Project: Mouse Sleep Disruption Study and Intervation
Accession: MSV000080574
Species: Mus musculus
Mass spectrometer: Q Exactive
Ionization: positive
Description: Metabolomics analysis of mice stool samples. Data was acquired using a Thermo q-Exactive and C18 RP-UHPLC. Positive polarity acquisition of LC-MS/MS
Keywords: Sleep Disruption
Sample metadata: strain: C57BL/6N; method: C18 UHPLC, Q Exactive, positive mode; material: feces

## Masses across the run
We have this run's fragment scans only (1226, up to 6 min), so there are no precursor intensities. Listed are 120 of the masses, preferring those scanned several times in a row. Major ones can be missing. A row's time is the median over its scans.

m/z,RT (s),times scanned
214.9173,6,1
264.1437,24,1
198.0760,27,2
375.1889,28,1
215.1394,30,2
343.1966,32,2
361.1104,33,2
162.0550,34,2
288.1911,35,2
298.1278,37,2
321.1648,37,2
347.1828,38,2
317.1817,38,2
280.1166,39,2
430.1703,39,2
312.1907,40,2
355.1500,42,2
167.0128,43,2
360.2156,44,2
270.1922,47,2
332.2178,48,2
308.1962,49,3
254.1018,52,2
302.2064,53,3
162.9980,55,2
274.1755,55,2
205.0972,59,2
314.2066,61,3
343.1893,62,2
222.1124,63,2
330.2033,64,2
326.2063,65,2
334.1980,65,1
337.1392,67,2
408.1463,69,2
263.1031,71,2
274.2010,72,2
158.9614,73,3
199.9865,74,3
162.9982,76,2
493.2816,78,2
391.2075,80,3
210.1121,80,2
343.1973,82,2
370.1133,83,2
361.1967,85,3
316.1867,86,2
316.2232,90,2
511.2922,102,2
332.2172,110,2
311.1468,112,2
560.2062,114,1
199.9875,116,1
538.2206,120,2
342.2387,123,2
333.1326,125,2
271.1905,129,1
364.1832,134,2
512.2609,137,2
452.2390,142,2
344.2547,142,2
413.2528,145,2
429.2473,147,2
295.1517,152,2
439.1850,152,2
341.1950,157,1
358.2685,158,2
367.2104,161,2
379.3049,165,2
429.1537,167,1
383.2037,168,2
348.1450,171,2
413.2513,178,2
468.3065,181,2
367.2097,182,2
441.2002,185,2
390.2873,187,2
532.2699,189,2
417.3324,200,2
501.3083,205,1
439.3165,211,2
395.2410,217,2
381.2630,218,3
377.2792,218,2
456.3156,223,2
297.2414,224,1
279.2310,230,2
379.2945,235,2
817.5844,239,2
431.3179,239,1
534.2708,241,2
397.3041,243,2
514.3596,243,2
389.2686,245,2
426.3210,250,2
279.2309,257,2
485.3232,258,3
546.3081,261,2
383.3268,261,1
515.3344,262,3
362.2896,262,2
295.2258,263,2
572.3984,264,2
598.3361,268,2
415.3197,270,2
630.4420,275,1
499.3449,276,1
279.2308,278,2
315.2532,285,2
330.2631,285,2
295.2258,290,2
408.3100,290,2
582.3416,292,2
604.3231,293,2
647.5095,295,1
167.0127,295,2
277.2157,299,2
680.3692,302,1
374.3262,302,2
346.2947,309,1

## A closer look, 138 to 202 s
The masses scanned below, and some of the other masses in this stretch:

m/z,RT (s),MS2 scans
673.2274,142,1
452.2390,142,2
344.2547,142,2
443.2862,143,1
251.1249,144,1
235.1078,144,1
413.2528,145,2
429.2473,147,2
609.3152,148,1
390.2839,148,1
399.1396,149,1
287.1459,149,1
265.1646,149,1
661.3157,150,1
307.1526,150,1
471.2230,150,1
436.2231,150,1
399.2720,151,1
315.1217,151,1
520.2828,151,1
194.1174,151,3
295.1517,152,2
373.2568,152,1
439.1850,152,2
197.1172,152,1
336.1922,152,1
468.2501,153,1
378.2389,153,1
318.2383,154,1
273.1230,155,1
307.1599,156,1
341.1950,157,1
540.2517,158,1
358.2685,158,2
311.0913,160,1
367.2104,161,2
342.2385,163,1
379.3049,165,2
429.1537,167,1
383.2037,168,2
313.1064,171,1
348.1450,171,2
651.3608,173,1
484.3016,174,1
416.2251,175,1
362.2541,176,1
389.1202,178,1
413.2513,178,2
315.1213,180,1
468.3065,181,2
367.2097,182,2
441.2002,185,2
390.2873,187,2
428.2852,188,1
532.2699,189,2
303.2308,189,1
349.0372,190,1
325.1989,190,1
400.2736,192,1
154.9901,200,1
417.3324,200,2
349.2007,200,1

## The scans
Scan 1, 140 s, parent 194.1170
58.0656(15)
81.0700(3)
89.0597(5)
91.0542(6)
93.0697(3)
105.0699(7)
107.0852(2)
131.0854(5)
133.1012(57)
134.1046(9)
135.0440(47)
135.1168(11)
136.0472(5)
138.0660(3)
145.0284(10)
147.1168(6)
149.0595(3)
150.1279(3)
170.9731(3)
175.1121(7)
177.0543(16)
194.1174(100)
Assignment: Ion C11H16NO2+, likely [M+H]+ of C11H15NO2; structure open.
Annotated peaks:
  194.1174 = C11H16NO2+ precursor
  150.1279 = C10H16N+
  149.0595 = C9H9O2+
  135.1168 = C10H15+
  135.0440 = C8H7O2+
  133.1012 = C10H13+
  131.0854 = C10H11+
  105.0699 = C8H9+
  93.0697 = C7H9+
  91.0542 = C7H7+
  81.0700 = C6H9+
  58.0656 = C3H8N+
Candidates for C11H15NO2 [M+H]+, with the chance of each:
  2-oxa-4-azatetracyclo[6.3.1.16,10.01,5]tridecan-3-one, O=C1NC2C3CC4CC(C3)CC2(C4)O1 (7%)
  1,3-Benzodioxolylbutanamine, CCC(N)Cc1ccc2c(c1)OCO2 (3%)
  something else (90%)

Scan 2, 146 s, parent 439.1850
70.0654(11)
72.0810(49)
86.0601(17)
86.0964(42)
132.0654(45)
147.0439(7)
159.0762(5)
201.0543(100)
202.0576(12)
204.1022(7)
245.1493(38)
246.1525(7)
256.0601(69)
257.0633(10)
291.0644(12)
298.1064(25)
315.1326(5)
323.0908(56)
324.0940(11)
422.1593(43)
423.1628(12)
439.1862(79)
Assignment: Ion C24H27N2O6+, likely [M+H]+ of C24H26N2O6; structure open.
Annotated peaks:
  439.1862 = C24H27N2O6+ precursor
  422.1593 = C24H24NO6+
  323.0908 = C19H15O5+
  315.1326 = C17H19N2O4+
  298.1064 = C17H16NO4+
  291.0644 = C18H11O4+
  256.0601 = C14H10NO4+
  204.1022 = C12H14NO2+
  201.0543 = C12H9O3+
  159.0762 = C6H11N2O3+
  147.0439 = C9H7O2+
  132.0654 = C5H10NO3+
  86.0964 = C5H12N+
  86.0601 = C4H8NO+
  72.0810 = C4H10N+
  70.0654 = C4H8N+

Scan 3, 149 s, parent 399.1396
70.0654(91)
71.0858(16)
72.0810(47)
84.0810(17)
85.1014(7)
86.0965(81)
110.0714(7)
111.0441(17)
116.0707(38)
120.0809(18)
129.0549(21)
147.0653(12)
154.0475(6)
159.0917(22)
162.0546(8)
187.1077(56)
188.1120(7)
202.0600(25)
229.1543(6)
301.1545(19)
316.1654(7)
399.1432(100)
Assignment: Fragments with one fitting formula: 120.0809 C8H10N+, 116.0707 C5H10NO2+, 86.0965 C5H12N+, 85.1014 C6H13+, 84.0810 C5H10N+, 72.0810 C4H10N+, 71.0858 C5H11+, 70.0654 C4H8N+. No confident formula. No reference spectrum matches.

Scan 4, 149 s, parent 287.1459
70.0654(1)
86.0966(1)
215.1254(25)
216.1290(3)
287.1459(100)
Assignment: Ion C12H24NaO6+, likely [M+Na]+ of C12H24O6; structure open. Class: Carboxylic acids and derivatives.
Annotated peaks:
  287.1459 = C12H24NaO6+ precursor
  215.1254 = C9H20NaO4+
Candidates for C12H24O6 [M+Na]+, with the chance of each:
  3-[2-[2-(2-propoxyethoxy)ethoxy]ethoxy]propanoic acid, CCCOCCOCCOCCOCCC(=O)O (41%)
  CC(O)COC(C)COC(C)COC(C)C(=O)O (in silico) (4%)
  something else (55%)

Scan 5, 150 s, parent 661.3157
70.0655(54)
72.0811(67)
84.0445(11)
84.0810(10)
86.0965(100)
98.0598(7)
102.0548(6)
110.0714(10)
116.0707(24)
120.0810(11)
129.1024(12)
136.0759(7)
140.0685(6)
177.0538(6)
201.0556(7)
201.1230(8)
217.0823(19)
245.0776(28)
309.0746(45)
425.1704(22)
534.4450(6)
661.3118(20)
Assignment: Ion formula probably C30H42N10NaO6+. Another ion of the same compound would help confirm this.
Annotated peaks:
  661.3118 = C30H42N10NaO6+ precursor
  201.1230 = C9H17N2O3+
  201.0556 = C12H9O3+
  177.0538 = C10H9O3+
  136.0759 = C8H10NO+
  129.1024 = C6H13N2O+
  120.0810 = C8H10N+
  116.0707 = C5H10NO2+
  110.0714 = C5H8N3+
  102.0548 = C4H8NO2+
  98.0598 = C5H8NO+
  86.0965 = C5H12N+
  84.0810 = C5H10N+
  84.0445 = C4H6NO+
  72.0811 = C4H10N+
  70.0655 = C4H8N+

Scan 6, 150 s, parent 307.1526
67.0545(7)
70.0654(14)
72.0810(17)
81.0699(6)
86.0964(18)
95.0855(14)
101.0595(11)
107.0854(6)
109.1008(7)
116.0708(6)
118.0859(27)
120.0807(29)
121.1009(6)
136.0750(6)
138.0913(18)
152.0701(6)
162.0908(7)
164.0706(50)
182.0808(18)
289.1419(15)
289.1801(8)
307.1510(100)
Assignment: Mass differences fit H2O to 289.1419. Fragments with one fitting formula: 121.1009 C9H13+, 120.0807 C8H10N+, 118.0859 C5H12NO2+, 116.0708 C5H10NO2+, 109.1008 C8H13+, 107.0854 C8H11+, 95.0855 C7H11+, 86.0964 C5H12N+, 81.0699 C6H9+, 72.0810 C4H10N+, 70.0654 C4H8N+, 67.0545 C5H7+. No confident formula. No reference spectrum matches.

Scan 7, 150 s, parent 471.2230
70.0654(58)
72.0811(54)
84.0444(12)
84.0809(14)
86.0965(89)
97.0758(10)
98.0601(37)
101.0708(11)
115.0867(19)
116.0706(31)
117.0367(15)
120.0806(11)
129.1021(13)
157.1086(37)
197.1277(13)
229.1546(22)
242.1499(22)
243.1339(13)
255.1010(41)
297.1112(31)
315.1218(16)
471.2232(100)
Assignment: Fragments with one fitting formula: 120.0806 C8H10N+, 116.0706 C5H10NO2+, 115.0867 C5H11N2O+, 101.0708 C4H9N2O+, 97.0758 C5H9N2+, 86.0965 C5H12N+, 84.0809 C5H10N+, 84.0444 C4H6NO+, 72.0811 C4H10N+, 70.0654 C4H8N+. No confident formula. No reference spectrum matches.

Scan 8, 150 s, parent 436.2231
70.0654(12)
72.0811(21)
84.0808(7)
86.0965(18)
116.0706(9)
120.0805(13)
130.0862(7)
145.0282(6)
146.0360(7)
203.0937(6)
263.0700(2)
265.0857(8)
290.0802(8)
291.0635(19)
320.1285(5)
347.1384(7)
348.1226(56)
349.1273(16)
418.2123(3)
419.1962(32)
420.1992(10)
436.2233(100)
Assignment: Ion C25H30N3O4+, likely [M+H]+ of C25H29N3O4; structure open.
Annotated peaks:
  436.2233 = C25H30N3O4+ precursor
  419.1962 = C25H27N2O4+
  418.2123 = C25H28N3O3+
  348.1226 = C21H18NO4+
  347.1384 = C21H19N2O3+
  320.1285 = C20H18NO3+
  290.0802 = C18H12NO3+
  265.0857 = C17H13O3+
  263.0700 = C17H11O3+
  203.0937 = C12H13NO2+•
  145.0282 = C9H5O2+
  130.0862 = C6H12NO2+
  120.0805 = C8H10N+
  116.0706 = C5H10NO2+
  86.0965 = C5H12N+
  84.0808 = C5H10N+
  72.0811 = C4H10N+
  70.0654 = C4H8N+
Candidates for C25H29N3O4 [M+H]+, with the chance of each:
  Cadabicine, O=C1C=Cc2ccc(O)c(c2)Oc2ccc(cc2)C=CC(=O)NCCCNCCCCN1 (22%)
  O=C1C=Cc2ccc(cc2)Oc2cc(ccc2O)C=CC(=O)NCCCNCCCCN1 (in silico) (6%)
  something else (72%)

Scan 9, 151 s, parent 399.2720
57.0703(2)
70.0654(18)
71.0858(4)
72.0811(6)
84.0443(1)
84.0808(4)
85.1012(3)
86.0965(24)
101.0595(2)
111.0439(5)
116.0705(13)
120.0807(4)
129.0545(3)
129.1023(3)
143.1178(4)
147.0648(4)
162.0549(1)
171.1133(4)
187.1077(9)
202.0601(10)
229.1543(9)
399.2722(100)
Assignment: Fragments with one fitting formula: 120.0807 C8H10N+, 116.0705 C5H10NO2+, 86.0965 C5H12N+, 85.1012 C6H13+, 84.0808 C5H10N+, 84.0443 C4H6NO+, 72.0811 C4H10N+, 71.0858 C5H11+, 70.0654 C4H8N+, 57.0703 C4H9+. No confident formula. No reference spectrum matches.

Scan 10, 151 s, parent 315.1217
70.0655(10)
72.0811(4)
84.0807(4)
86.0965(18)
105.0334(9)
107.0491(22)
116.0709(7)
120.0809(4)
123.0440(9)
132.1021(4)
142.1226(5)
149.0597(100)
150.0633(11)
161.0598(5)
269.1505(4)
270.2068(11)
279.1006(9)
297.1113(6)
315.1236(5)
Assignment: Fragments with one fitting formula: 116.0709 C5H10NO2+, 86.0965 C5H12N+, 70.0655 C4H8N+. No confident formula. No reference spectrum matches.

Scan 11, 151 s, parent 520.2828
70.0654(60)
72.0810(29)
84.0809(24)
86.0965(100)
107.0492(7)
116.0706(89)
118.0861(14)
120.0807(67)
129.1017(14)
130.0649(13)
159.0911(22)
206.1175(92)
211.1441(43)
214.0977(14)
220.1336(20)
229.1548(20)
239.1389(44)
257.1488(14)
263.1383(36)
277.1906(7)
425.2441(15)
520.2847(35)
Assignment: Ion C22H42N5O7S+, likely [M+H]+ of C22H41N5O7S; structure open. This scan alone may not settle the call.
Annotated peaks:
  520.2847 = C22H42N5O7S+ precursor
  425.2441 = C17H37N4O6S+
  277.1906 = C16H25N2O2+
  263.1383 = C14H19N2O3+
  257.1488 = C12H21N2O4+
  239.1389 = C12H19N2O3+
  229.1548 = C11H21N2O3+
  220.1336 = C13H18NO2+
  211.1441 = C11H19N2O2+
  206.1175 = C12H16NO2+
  159.0911 = C10H11N2+
  130.0649 = C9H8N+
  129.1017 = C6H13N2O+
  120.0807 = C8H10N+
  118.0861 = C5H12NO2+
  116.0706 = C5H10NO2+
  107.0492 = C7H7O+
  86.0965 = C5H12N+
  84.0809 = C5H10N+
  72.0810 = C4H10N+
  70.0654 = C4H8N+

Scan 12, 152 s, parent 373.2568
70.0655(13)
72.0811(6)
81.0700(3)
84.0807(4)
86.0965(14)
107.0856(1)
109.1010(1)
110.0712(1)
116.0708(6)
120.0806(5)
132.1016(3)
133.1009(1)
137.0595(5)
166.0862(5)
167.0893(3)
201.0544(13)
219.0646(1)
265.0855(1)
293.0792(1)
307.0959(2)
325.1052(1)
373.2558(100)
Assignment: Fragments with one fitting formula: 133.1009 C10H13+, 120.0806 C8H10N+, 116.0708 C5H10NO2+, 109.1010 C8H13+, 107.0856 C8H11+, 86.0965 C5H12N+, 84.0807 C5H10N+, 81.0700 C6H9+, 72.0811 C4H10N+, 70.0655 C4H8N+. No confident formula. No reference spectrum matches.

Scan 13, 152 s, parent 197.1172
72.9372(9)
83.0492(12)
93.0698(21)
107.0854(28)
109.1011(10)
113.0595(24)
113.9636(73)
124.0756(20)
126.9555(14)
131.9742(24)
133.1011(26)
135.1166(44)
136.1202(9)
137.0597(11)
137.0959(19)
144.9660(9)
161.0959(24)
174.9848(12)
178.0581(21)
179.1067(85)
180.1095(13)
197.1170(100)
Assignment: Tentatively Loliolide, CC1(C)CC(O)CC2(C)OC(=O)C=C12 or a related isomer (C11H16O3, [M+H]+).
Annotated peaks:
  197.1170 = C11H17O3+ precursor
  179.1067 = C11H15O2+
  161.0959 = C11H13O+
  137.0959 = C9H13O+
  137.0597 = C8H9O2+
  135.1166 = C10H15+
  133.1011 = C10H13+
  113.0595 = C6H9O2+
  109.1011 = C8H13+
  107.0854 = C8H11+
  93.0698 = C7H9+
  83.0492 = C5H7O+
Candidates for C11H16O3 [M+H]+, with the chance of each:
  Loliolide, CC1(C)CC(O)CC2(C)OC(=O)C=C12 (29%)
  9-ethyl-9-hydroxy-4-oxatricyclo[5.2.1.02,6]decan-3-one, CCC1(O)CC2CC1C1C(=O)OCC21 (6%)
  9-ethyl-8-hydroxy-4-oxatricyclo[5.2.1.02,6]decan-3-one, CCC1C(O)C2CC1C1C(=O)OCC21 (5%)
  8-ethyl-9-hydroxy-4-oxatricyclo[5.2.1.02,6]decan-3-one, CCC1C(O)C2CC1C1COC(=O)C21 (5%)
  8-hydroxy-5,5-dimethyl-4-oxatricyclo[5.2.1.02,6]decan-3-one, CC1(C)OC(=O)C2C3CC(O)C(C3)C21 (5%)
  something else (50%)

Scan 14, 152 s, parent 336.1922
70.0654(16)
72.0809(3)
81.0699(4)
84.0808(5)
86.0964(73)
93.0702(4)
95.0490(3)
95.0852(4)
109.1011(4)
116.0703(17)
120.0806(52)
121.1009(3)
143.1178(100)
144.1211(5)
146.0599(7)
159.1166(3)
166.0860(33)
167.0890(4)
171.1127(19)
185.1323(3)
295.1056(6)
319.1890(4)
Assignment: Tentatively Gly-Leu-Phe, CC(C)CC(NC(=O)CN)C(=O)NC(Cc1ccccc1)C(=O)O or a related isomer (C17H25N3O4, [M+H]+).
Annotated peaks:
  171.1127 = C8H15N2O2+
  166.0860 = C9H12NO2+
  146.0599 = C9H8NO+
  143.1178 = C7H15N2O+
  120.0806 = C8H10N+
  116.0703 = C5H10NO2+
  109.1011 = C8H13+
  95.0852 = C7H11+
  86.0964 = C5H12N+
  84.0808 = C5H10N+
  81.0699 = C6H9+
  70.0654 = C4H8N+
Candidates for C17H25N3O4 [M+H]+, with the chance of each:
  Gly-Leu-Phe, CC(C)CC(NC(=O)CN)C(=O)NC(Cc1ccccc1)C(=O)O (12%)
  Gly-Ile-Phe, CCC(C)C(NC(=O)CN)C(=O)NC(Cc1ccccc1)C(=O)O (4%)
  something else (84%)

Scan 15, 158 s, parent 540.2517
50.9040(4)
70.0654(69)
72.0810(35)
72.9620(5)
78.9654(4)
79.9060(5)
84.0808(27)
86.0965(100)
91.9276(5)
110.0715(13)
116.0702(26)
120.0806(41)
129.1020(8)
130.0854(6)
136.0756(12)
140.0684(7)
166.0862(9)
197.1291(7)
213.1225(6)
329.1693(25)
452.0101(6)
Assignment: Fragments with one fitting formula: 120.0806 C8H10N+, 116.0702 C5H10NO2+, 86.0965 C5H12N+, 84.0808 C5H10N+, 72.0810 C4H10N+, 70.0654 C4H8N+. No confident formula. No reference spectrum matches.

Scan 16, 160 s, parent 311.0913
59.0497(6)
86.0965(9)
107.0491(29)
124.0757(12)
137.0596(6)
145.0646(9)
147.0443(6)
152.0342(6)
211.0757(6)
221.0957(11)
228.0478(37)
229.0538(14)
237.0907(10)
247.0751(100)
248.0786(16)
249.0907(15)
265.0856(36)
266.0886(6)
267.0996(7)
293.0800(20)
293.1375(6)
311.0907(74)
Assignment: Composition C18H15O5+; not identified further.
Annotated peaks:
  311.0907 = C18H15O5+ precursor
  293.0800 = C18H13O4+
  267.0996 = C17H15O3+
  265.0856 = C17H13O3+
  249.0907 = C17H13O2+
  247.0751 = C17H11O2+
  237.0907 = C16H13O2+
  221.0957 = C16H13O+
  211.0757 = C14H11O2+
  147.0443 = C9H7O2+
  145.0646 = C10H9O+
  137.0596 = C8H9O2+
  107.0491 = C7H7O+
  59.0497 = C3H7O+

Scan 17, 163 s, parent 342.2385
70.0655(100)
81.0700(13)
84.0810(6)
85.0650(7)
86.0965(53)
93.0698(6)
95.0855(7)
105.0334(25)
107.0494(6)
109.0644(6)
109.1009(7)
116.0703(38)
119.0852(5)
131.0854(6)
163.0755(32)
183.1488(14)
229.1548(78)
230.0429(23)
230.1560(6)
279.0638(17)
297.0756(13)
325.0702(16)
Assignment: Ion C17H32N3O4+, likely [M+H]+ of C17H31N3O4; structure open.
Annotated peaks:
  229.1548 = C11H21N2O3+
  183.1488 = C10H19N2O+
  163.0755 = C10H11O2+
  131.0854 = C10H11+
  119.0852 = C9H11+
  116.0703 = C5H10NO2+
  109.1009 = C8H13+
  109.0644 = C7H9O+
  107.0494 = C7H7O+
  105.0334 = C7H5O+
  95.0855 = C7H11+
  93.0698 = C7H9+
  86.0965 = C5H12N+
  85.0650 = C5H9O+
  84.0810 = C5H10N+
  81.0700 = C6H9+
  70.0655 = C4H8N+
Candidates for C17H31N3O4 [M+H]+, with the chance of each:
  diprotin A, CCC(C)C(N)C(=O)N1CCCC1C(=O)NC(C(=O)O)C(C)CC (18%)
  Ile-Ile-Pro, CCC(C)C(N)C(=O)NC(C(=O)N1CCCC1C(=O)O)C(C)CC (6%)
  something else (76%)

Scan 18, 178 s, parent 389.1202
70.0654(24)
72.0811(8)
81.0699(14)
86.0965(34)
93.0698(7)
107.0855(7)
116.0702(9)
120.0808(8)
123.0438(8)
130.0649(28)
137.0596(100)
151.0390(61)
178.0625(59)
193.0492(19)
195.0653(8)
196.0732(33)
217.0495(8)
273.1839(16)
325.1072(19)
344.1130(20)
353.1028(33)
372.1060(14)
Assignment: Fragments with one fitting formula: 130.0649 C9H8N+, 120.0808 C8H10N+, 116.0702 C5H10NO2+, 107.0855 C8H11+, 93.0698 C7H9+, 86.0965 C5H12N+, 81.0699 C6H9+, 72.0811 C4H10N+, 70.0654 C4H8N+. No confident formula. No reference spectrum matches.

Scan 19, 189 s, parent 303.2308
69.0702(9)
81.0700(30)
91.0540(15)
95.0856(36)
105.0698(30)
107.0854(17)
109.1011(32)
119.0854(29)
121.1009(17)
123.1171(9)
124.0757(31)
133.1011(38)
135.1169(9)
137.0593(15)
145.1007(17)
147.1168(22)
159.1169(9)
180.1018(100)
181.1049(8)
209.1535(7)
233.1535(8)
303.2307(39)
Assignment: Ion formula probably C20H31O2+. Another ion of the same compound would help confirm this.
Annotated peaks:
  303.2307 = C20H31O2+ precursor
  233.1535 = C15H21O2+
  209.1535 = C13H21O2+
  159.1169 = C12H15+
  147.1168 = C11H15+
  145.1007 = C11H13+
  137.0593 = C8H9O2+
  135.1169 = C10H15+
  133.1011 = C10H13+
  123.1171 = C9H15+
  121.1009 = C9H13+
  119.0854 = C9H11+
  109.1011 = C8H13+
  107.0854 = C8H11+
  105.0698 = C8H9+
  95.0856 = C7H11+
  91.0540 = C7H7+
  81.0700 = C6H9+
  69.0702 = C5H9+

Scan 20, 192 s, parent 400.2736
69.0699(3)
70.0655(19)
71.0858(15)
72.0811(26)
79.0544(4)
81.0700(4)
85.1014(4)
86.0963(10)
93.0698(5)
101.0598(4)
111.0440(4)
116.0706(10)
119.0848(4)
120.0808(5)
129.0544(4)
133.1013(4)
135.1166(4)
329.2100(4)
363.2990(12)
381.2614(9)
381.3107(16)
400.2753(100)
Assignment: Fragments with one fitting formula: 135.1166 C10H15+, 133.1013 C10H13+, 120.0808 C8H10N+, 116.0706 C5H10NO2+, 93.0698 C7H9+, 86.0963 C5H12N+, 85.1014 C6H13+, 81.0700 C6H9+, 79.0544 C6H7+, 72.0811 C4H10N+, 71.0858 C5H11+, 70.0655 C4H8N+, 69.0699 C5H9+. No confident formula. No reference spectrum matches.

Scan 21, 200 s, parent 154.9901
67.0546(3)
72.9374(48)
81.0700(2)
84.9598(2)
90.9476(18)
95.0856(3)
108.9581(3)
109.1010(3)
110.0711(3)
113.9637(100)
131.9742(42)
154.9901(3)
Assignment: Likely inorganic or metal-containing ion.

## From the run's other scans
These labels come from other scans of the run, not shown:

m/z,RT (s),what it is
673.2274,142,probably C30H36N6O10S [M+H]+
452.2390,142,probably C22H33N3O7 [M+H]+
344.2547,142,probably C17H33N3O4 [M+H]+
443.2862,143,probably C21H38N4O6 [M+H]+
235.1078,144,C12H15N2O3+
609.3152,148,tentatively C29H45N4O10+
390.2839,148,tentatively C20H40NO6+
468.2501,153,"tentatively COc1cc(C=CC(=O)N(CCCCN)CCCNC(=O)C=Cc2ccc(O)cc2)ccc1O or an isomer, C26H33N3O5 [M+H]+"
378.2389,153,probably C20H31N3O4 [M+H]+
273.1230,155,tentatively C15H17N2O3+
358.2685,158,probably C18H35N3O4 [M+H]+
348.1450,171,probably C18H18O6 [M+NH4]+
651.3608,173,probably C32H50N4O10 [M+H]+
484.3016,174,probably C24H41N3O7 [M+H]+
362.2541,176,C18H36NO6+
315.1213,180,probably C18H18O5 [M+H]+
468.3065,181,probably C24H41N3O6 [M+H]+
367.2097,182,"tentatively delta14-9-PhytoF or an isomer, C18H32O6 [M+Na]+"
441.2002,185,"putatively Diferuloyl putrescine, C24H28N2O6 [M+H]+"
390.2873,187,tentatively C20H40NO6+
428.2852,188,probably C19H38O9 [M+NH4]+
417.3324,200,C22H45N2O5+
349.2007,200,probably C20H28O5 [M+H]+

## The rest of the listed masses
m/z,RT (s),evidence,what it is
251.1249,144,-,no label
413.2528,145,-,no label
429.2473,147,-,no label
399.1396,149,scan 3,no label
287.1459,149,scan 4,probably C12H24O6 [M+Na]+
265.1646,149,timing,probably [M+H]+ of the molecule that gives 287.1459 (C12H24O6)
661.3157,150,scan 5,tentatively C30H42N10NaO6+
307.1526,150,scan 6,no label
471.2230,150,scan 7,no label
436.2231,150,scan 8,probably C25H29N3O4 [M+H]+
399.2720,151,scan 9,no label
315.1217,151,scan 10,no label
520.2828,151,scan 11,probably C22H41N5O7S [M+H]+
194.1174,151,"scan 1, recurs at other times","probably C11H15NO2 [M+H]+ (perhaps background, or a peak's tail)"
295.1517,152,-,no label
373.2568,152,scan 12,no label
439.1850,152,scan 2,probably C24H26N2O6 [M+H]+
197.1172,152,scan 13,"tentatively Loliolide or an isomer, C11H16O3 [M+H]+"
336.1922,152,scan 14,"tentatively Gly-Leu-Phe or an isomer, C17H25N3O4 [M+H]+"
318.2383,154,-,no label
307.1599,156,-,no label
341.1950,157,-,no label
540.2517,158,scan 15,no label
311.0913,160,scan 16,C18H15O5+
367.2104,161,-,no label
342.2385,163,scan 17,probably C17H31N3O4 [M+H]+
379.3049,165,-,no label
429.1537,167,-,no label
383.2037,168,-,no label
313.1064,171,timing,probably [M+H-H2O]+ of the molecule that gives 348.1450 (C18H18O6)
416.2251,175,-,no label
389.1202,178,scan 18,no label
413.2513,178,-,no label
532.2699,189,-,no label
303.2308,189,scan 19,tentatively C20H31O2+
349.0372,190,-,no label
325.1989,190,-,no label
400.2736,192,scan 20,no label
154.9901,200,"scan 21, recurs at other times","probably an inorganic or metal-containing ion (perhaps background, or a peak's tail)"

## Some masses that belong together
- At 149 s, 2 masses probably come from one molecule, C12H24O6: 287.1459 [M+Na]+ and 265.1646 [M+H]+.
- At 171 s, 2 masses probably come from one molecule, C18H18O6: 348.1450 [M+NH4]+ and 313.1064 [M+H-H2O]+.